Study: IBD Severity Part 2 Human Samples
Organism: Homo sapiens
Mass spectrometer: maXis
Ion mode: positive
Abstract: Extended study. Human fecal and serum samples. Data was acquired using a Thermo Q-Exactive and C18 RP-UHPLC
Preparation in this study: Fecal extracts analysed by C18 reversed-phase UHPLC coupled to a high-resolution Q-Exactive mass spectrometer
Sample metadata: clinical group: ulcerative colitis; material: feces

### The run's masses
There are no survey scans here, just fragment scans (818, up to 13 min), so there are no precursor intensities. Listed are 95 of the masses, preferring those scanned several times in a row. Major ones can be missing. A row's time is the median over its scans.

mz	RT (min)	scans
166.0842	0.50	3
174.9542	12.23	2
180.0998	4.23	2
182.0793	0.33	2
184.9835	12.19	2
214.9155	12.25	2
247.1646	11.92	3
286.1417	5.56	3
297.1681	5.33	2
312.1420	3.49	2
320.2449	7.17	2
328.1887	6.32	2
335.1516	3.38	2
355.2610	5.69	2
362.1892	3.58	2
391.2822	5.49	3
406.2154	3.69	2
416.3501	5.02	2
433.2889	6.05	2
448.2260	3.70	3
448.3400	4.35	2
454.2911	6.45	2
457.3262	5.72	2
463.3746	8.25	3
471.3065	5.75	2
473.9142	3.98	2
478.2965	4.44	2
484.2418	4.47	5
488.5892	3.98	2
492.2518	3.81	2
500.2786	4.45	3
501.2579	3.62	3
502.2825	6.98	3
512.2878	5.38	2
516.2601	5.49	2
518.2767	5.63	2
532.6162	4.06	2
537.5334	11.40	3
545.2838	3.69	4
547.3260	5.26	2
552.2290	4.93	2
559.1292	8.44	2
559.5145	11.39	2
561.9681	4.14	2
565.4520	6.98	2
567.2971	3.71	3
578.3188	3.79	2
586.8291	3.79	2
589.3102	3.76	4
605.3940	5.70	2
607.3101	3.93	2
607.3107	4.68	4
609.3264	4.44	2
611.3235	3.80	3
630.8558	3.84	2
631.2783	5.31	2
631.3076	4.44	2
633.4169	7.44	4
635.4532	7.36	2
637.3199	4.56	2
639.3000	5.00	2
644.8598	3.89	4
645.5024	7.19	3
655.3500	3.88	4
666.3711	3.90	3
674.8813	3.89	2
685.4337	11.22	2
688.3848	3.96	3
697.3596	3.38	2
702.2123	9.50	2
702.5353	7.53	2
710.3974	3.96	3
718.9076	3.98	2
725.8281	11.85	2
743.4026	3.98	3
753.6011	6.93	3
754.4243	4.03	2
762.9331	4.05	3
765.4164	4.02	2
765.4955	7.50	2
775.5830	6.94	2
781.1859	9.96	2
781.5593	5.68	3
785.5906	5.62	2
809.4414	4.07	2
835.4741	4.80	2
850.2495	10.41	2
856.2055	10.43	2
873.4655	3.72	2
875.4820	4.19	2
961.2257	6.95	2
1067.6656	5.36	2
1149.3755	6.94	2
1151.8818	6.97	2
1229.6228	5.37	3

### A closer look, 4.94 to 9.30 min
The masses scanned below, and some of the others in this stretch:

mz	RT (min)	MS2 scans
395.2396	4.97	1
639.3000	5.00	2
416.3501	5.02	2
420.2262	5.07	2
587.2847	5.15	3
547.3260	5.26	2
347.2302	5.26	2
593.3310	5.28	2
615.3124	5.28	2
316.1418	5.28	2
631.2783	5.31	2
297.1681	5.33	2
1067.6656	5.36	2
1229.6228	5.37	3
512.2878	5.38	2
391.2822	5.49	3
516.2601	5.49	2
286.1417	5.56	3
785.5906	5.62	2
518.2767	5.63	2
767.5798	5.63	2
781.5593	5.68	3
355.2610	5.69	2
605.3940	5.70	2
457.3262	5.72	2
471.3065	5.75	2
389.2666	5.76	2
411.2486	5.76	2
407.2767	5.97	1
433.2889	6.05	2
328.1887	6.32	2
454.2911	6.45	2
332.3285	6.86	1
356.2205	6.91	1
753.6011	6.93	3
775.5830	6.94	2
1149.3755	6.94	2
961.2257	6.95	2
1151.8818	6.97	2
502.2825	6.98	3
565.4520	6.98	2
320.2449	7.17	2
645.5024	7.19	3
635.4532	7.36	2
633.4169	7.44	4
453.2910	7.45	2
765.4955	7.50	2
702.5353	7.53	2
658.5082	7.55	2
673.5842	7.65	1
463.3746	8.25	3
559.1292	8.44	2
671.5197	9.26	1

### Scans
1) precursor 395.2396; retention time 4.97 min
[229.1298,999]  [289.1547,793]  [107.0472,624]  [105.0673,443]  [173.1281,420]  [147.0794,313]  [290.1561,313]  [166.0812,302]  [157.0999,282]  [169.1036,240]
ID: By mass alone: 157.0999 C12H13+.

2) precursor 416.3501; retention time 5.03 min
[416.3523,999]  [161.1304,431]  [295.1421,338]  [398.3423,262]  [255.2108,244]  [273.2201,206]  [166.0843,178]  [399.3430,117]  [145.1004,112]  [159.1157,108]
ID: By mass alone: 161.1304 C12H17+, 159.1157 C12H15+, 145.1004 C11H13+.

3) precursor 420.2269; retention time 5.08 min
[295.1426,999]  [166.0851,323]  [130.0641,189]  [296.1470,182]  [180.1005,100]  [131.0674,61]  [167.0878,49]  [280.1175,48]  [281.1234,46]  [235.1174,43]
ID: Best ion formula, uncertain: C25H30N3O3+.
Peak assignments: 295.1426 C18H19N2O2+; 180.1005 C10H14NO2+; 166.0851 C9H12NO2+; 130.0641 C9H8N+

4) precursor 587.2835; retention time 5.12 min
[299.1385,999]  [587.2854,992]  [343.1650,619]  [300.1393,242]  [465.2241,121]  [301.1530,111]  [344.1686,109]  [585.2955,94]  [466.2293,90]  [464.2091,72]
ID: Best ion formula, uncertain: C33H39N4O6+. Class: Tetrapyrroles and derivatives.
Peak assignments: 587.2854 C33H39N4O6+ (precursor); 466.2293 C26H32N3O5+; 343.1650 C24H23O2+; 301.1530 C17H21N2O3+

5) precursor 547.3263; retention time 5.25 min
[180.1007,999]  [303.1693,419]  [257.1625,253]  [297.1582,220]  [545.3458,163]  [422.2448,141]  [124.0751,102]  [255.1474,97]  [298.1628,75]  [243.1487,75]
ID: Best ion formula, uncertain: C32H43N4O4+.
Peak assignments: 422.2448 C30H32NO+; 297.1582 C18H21N2O2+; 257.1625 C16H21N2O+; 255.1474 C16H19N2O+; 180.1007 C10H14NO2+; 124.0751 C7H10NO+

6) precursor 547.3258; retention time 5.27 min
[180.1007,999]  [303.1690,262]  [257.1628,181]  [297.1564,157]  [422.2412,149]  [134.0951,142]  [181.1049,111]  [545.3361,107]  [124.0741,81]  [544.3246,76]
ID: Best ion formula, uncertain: C32H43N4O4+.
Peak assignments: 303.1690 C17H23N2O3+; 297.1564 C18H21N2O2+; 257.1628 C16H21N2O+; 180.1007 C10H14NO2+; 134.0951 C9H12N+; 124.0741 C7H10NO+

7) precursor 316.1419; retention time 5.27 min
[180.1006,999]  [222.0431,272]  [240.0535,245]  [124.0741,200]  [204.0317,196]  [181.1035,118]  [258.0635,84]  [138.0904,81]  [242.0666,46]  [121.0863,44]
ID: Reads as calcium adduct ion (CaC13H26NO5+).

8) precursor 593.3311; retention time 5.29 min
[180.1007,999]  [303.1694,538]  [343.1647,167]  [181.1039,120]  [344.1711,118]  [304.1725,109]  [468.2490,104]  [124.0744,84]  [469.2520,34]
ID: Tentatively Urobilinogen, CCC1=C(C)C(Cc2[nH]c(Cc3[nH]c(CC4NC(=O)C(C)=C4CC)c(C)c3CCC(=O)O)c(CCC(=O)O)c2C)NC1=O (C33H44N4O6, [M+H]+). Class: Tetrapyrroles and derivatives.
Possible structures for C33H44N4O6 [M+H]+ (probability): 0.69 Urobilinogen, CCC1=C(C)C(Cc2[nH]c(Cc3[nH]c(CC4NC(=O)C(C)=C4CC)c(C)c3CCC(=O)O)c(CCC(=O)O)c2C)NC1=O; 0.06 CCC1=C(C)C(Cc2[nH]c(Cc3[nH]c(CC4NC(=O)C(CC)=C4C)c(C)c3CCC(=O)O)c(CCC(=O)O)c2C)NC1=O; 0.25 other
Peak assignments: 468.2490 C31H34NO3+; 344.1711 C22H22N3O+; 343.1647 C24H23O2+; 180.1007 C10H14NO2+; 124.0744 C7H10NO+

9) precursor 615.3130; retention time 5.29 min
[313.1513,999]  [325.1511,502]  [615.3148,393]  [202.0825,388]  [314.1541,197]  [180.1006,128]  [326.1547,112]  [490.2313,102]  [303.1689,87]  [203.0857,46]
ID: Elutes with scan 8, and together they fit one molecule, C33H44N4O6, as [M+H]+ there and [M+Na]+ here. Tentatively Urobilinogen, CCC1=C(C)C(Cc2[nH]c(Cc3[nH]c(CC4NC(=O)C(C)=C4CC)c(C)c3CCC(=O)O)c(CCC(=O)O)c2C)NC1=O (C33H44N4O6, [M+Na]+).
Possible structures for C33H44N4O6 [M+Na]+ (probability): 0.56 Urobilinogen, CCC1=C(C)C(Cc2[nH]c(Cc3[nH]c(CC4NC(=O)C(C)=C4CC)c(C)c3CCC(=O)O)c(CCC(=O)O)c2C)NC1=O; 0.16 CCC1=C(C)C(Cc2[nH]c(Cc3[nH]c(CC4NC(=O)C(CC)=C4C)c(C)c3CCC(=O)O)c(CCC(=O)O)c2C)NC1=O; 0.28 other
Peak assignments: 615.3148 C33H44N4NaO6+ (precursor); 202.0825 C10H13NNaO2+; 180.1006 C10H14NO2+

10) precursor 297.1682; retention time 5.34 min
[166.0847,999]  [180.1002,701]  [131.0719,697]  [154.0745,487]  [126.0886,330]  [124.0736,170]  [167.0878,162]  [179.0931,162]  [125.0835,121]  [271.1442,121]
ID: Unknown.

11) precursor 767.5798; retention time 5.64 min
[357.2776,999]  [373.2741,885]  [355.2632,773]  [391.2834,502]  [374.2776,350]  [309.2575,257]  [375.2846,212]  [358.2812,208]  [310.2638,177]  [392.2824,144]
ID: [M+H]+ of C48H78O7; a weak lead is CC(CCC(=O)OC1CCC2(C)C(C1)CC(O)C1C2CCC2(C)C(C(C)CCC(=O)O)CCC12)C1CCC2C3C(O)CC4CC(O)CCC4(C)C3CCC12C or something close to it. Class: Steroids and steroid derivatives.
Possible structures for C48H78O7 [M+H]+ (probability): 0.10 CC(CCC(=O)OC1CCC2(C)C(CCC3C2CC(O)C2(C)C(C(C)CCC(=O)O)CCC32)C1)C1CCC2C3CCC4CC(O)CCC4(C)C3CC(O)C12C; 0.10 CC(CCC(=O)OC1CCC2(C)C(C1)CC(O)C1C2CCC2(C)C(C(C)CCC(=O)O)CCC12)C1CCC2C3C(O)CC4CC(O)CCC4(C)C3CCC12C; 0.04 CC(CCC(=O)O)C1CCC2C3C(O)CC4CC(OC(=O)CCC(C)C5CCC6C7CCC8CC(O)CCC8(C)C7CC(O)C56C)CCC4(C)C3CCC12C; 0.03 CC(CCC(=O)OC1CCC2(C)C(CCC3C2CC(O)C2(C)C(C(C)CCC(=O)O)CCC32)C1)C1CCC2C3C(O)CC4CC(O)CCC4(C)C3CCC12C; 0.73 other
Peak assignments: 391.2834 C24H39O4+; 375.2846 C24H39O3+; 357.2776 C24H37O2+; 310.2638 C23H34+•

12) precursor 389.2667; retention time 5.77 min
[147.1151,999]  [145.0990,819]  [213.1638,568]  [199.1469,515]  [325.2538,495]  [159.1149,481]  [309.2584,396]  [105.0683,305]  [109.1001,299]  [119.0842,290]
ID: Tentatively 3,12-Diketocholanic acid, CC(CCC(=O)O)C1CCC2C3CCC4CC(=O)CCC4(C)C3CC(=O)C12C (C24H36O4, [M+H]+). Class: Steroids and steroid derivatives.
Possible structures for C24H36O4 [M+H]+ (probability): 0.66 3,12-Diketocholanic acid, CC(CCC(=O)O)C1CCC2C3CCC4CC(=O)CCC4(C)C3CC(=O)C12C; 0.03 7,12-Dioxo-5beta-cholan-24-oic acid, CC(CCC(=O)O)C1CCC2C3C(=O)CC4CCCCC4(C)C3CC(=O)C12C; 0.31 other
Peak assignments: 199.1469 C15H19+; 159.1149 C12H15+; 147.1151 C11H15+; 145.0990 C11H13+; 119.0842 C9H11+; 109.1001 C8H13+; 105.0683 C8H9+

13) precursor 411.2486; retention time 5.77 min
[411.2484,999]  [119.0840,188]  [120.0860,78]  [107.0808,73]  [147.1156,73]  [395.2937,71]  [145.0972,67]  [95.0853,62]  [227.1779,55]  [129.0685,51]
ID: Comes out with scan 12, and the two masses fit one molecule, C24H36O4, as [M+H]+ there and [M+Na]+ here. So this ion is probably C24H36NaO4+.
Peak assignments: 411.2484 C24H36NaO4+ (precursor); 227.1779 C17H23+; 147.1156 C11H15+; 129.0685 C10H9+; 119.0840 C9H11+; 95.0853 C7H11+

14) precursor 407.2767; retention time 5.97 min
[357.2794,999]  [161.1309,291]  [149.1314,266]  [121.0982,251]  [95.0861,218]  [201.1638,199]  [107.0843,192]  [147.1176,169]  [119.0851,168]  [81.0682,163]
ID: Ion formula C24H39O5+; adduct and structure open. Class: Steroids and steroid derivatives.
Peak assignments: 161.1309 C12H17+; 149.1314 C11H17+; 119.0851 C9H11+; 107.0843 C8H11+; 81.0682 C6H9+

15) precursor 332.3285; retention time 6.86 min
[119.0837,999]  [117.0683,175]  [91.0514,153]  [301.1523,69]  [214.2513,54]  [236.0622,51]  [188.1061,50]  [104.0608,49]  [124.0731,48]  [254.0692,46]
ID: [M]+ of C23H42N; a weak lead is dodecyl-[(4-ethylphenyl)methyl]-dimethylazanium, CCCCCCCCCCCC[N+](C)(C)Cc1ccc(CC)cc1 or something close to it.
Peak assignments: 214.2513 C14H32N+; 119.0837 C9H11+; 117.0683 C9H9+

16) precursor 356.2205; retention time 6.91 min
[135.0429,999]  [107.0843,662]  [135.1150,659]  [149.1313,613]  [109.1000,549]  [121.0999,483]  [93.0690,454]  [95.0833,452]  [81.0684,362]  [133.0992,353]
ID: Best ion formula, uncertain: C22H30NO3+.
Peak assignments: 149.1313 C11H17+; 135.1150 C10H15+; 135.0429 C8H7O2+; 133.0992 C10H13+; 121.0999 C9H13+; 109.1000 C8H13+; 107.0843 C8H11+; 93.0690 C7H9+; 81.0684 C6H9+

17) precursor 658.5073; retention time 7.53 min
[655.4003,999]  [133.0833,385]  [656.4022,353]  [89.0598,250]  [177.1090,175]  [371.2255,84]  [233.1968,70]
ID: Ion C33H72NO11+, likely [M+NH4]+ of C33H68O11; structure open. Some main peaks are unassigned, so the spectrum may be mixed.

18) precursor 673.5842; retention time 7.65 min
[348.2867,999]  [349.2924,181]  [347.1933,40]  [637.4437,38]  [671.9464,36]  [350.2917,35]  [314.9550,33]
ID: Ranked ion formulas (unconfirmed): C42H77N2O4+ 0.16.

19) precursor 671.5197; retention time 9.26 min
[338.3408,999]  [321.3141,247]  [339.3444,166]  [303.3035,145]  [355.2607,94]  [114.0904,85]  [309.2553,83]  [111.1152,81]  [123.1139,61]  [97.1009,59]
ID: By mass alone: 111.1152 C8H15+, 97.1009 C7H13+.

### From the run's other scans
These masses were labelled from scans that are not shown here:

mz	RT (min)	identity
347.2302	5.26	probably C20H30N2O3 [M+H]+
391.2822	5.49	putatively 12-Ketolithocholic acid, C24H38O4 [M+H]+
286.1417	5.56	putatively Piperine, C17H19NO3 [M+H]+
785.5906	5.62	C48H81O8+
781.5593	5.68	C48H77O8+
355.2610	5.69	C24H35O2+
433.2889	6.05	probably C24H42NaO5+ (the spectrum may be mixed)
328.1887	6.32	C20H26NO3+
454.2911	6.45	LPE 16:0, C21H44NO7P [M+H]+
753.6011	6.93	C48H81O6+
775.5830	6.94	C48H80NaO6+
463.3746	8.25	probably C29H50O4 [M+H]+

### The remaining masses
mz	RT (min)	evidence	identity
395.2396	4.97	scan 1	unassigned
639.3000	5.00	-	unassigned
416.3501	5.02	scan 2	unassigned
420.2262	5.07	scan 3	tentatively C25H30N3O3+
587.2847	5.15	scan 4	tentatively C33H39N4O6+
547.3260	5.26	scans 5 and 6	tentatively C32H43N4O4+
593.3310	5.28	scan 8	tentatively Urobilinogen, C33H44N4O6 [M+H]+
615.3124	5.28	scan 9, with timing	probably [M+Na]+ of the molecule that gives 593.3310 (tentatively Urobilinogen)
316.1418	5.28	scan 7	probably a calcium adduct ion
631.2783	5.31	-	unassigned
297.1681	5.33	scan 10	unassigned
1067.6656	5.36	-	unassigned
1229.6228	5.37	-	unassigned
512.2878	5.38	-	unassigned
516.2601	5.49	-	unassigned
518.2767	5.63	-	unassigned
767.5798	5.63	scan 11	tentatively CC(CCC(=O)OC1CCC2(C)C(C1)CC(O)C1C2CCC2(C)C(C(C)CCC(=O)O)CCC12)C1CCC2C3C(O)CC4CC(O)CCC4(C)C3CCC12C or an isomer, C48H78O7 [M+H]+
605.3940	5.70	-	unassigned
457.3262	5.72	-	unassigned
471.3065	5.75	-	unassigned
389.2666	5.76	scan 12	tentatively 3,12-Diketocholanic acid, C24H36O4 [M+H]+
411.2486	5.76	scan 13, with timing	probably [M+Na]+ of the molecule that gives 389.2666 (tentatively 3,12-Diketocholanic acid)
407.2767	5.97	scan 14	C24H39O5+
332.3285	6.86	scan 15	tentatively dodecyl-[(4-ethylphenyl)methyl]-dimethylazanium or an isomer, C23H42N [M]+, usually a lab contaminant
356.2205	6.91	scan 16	tentatively C22H30NO3+
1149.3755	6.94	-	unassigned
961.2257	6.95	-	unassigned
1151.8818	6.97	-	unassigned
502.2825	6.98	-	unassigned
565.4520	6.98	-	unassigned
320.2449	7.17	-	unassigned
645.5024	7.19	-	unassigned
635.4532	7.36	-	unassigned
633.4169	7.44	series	probably a PEG-type polymer or detergent, one of a series with steps of C2H4O
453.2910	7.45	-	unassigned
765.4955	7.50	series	probably a PEG-type polymer or detergent, one of a series with steps of C2H4O
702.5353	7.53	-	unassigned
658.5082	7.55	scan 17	probably C33H68O11 [M+NH4]+ (the spectrum may be mixed)
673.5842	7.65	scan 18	unassigned
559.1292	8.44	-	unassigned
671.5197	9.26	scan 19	unassigned

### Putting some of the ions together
- At 5.28 min, 2 masses probably come from one molecule, tentatively Urobilinogen (C33H44N4O6): 593.3310 [M+H]+ and 615.3124 [M+Na]+.
- At 5.76 min, 2 masses probably come from one molecule, tentatively 3,12-Diketocholanic acid (C24H36O4): 389.2666 [M+H]+ and 411.2486 [M+Na]+.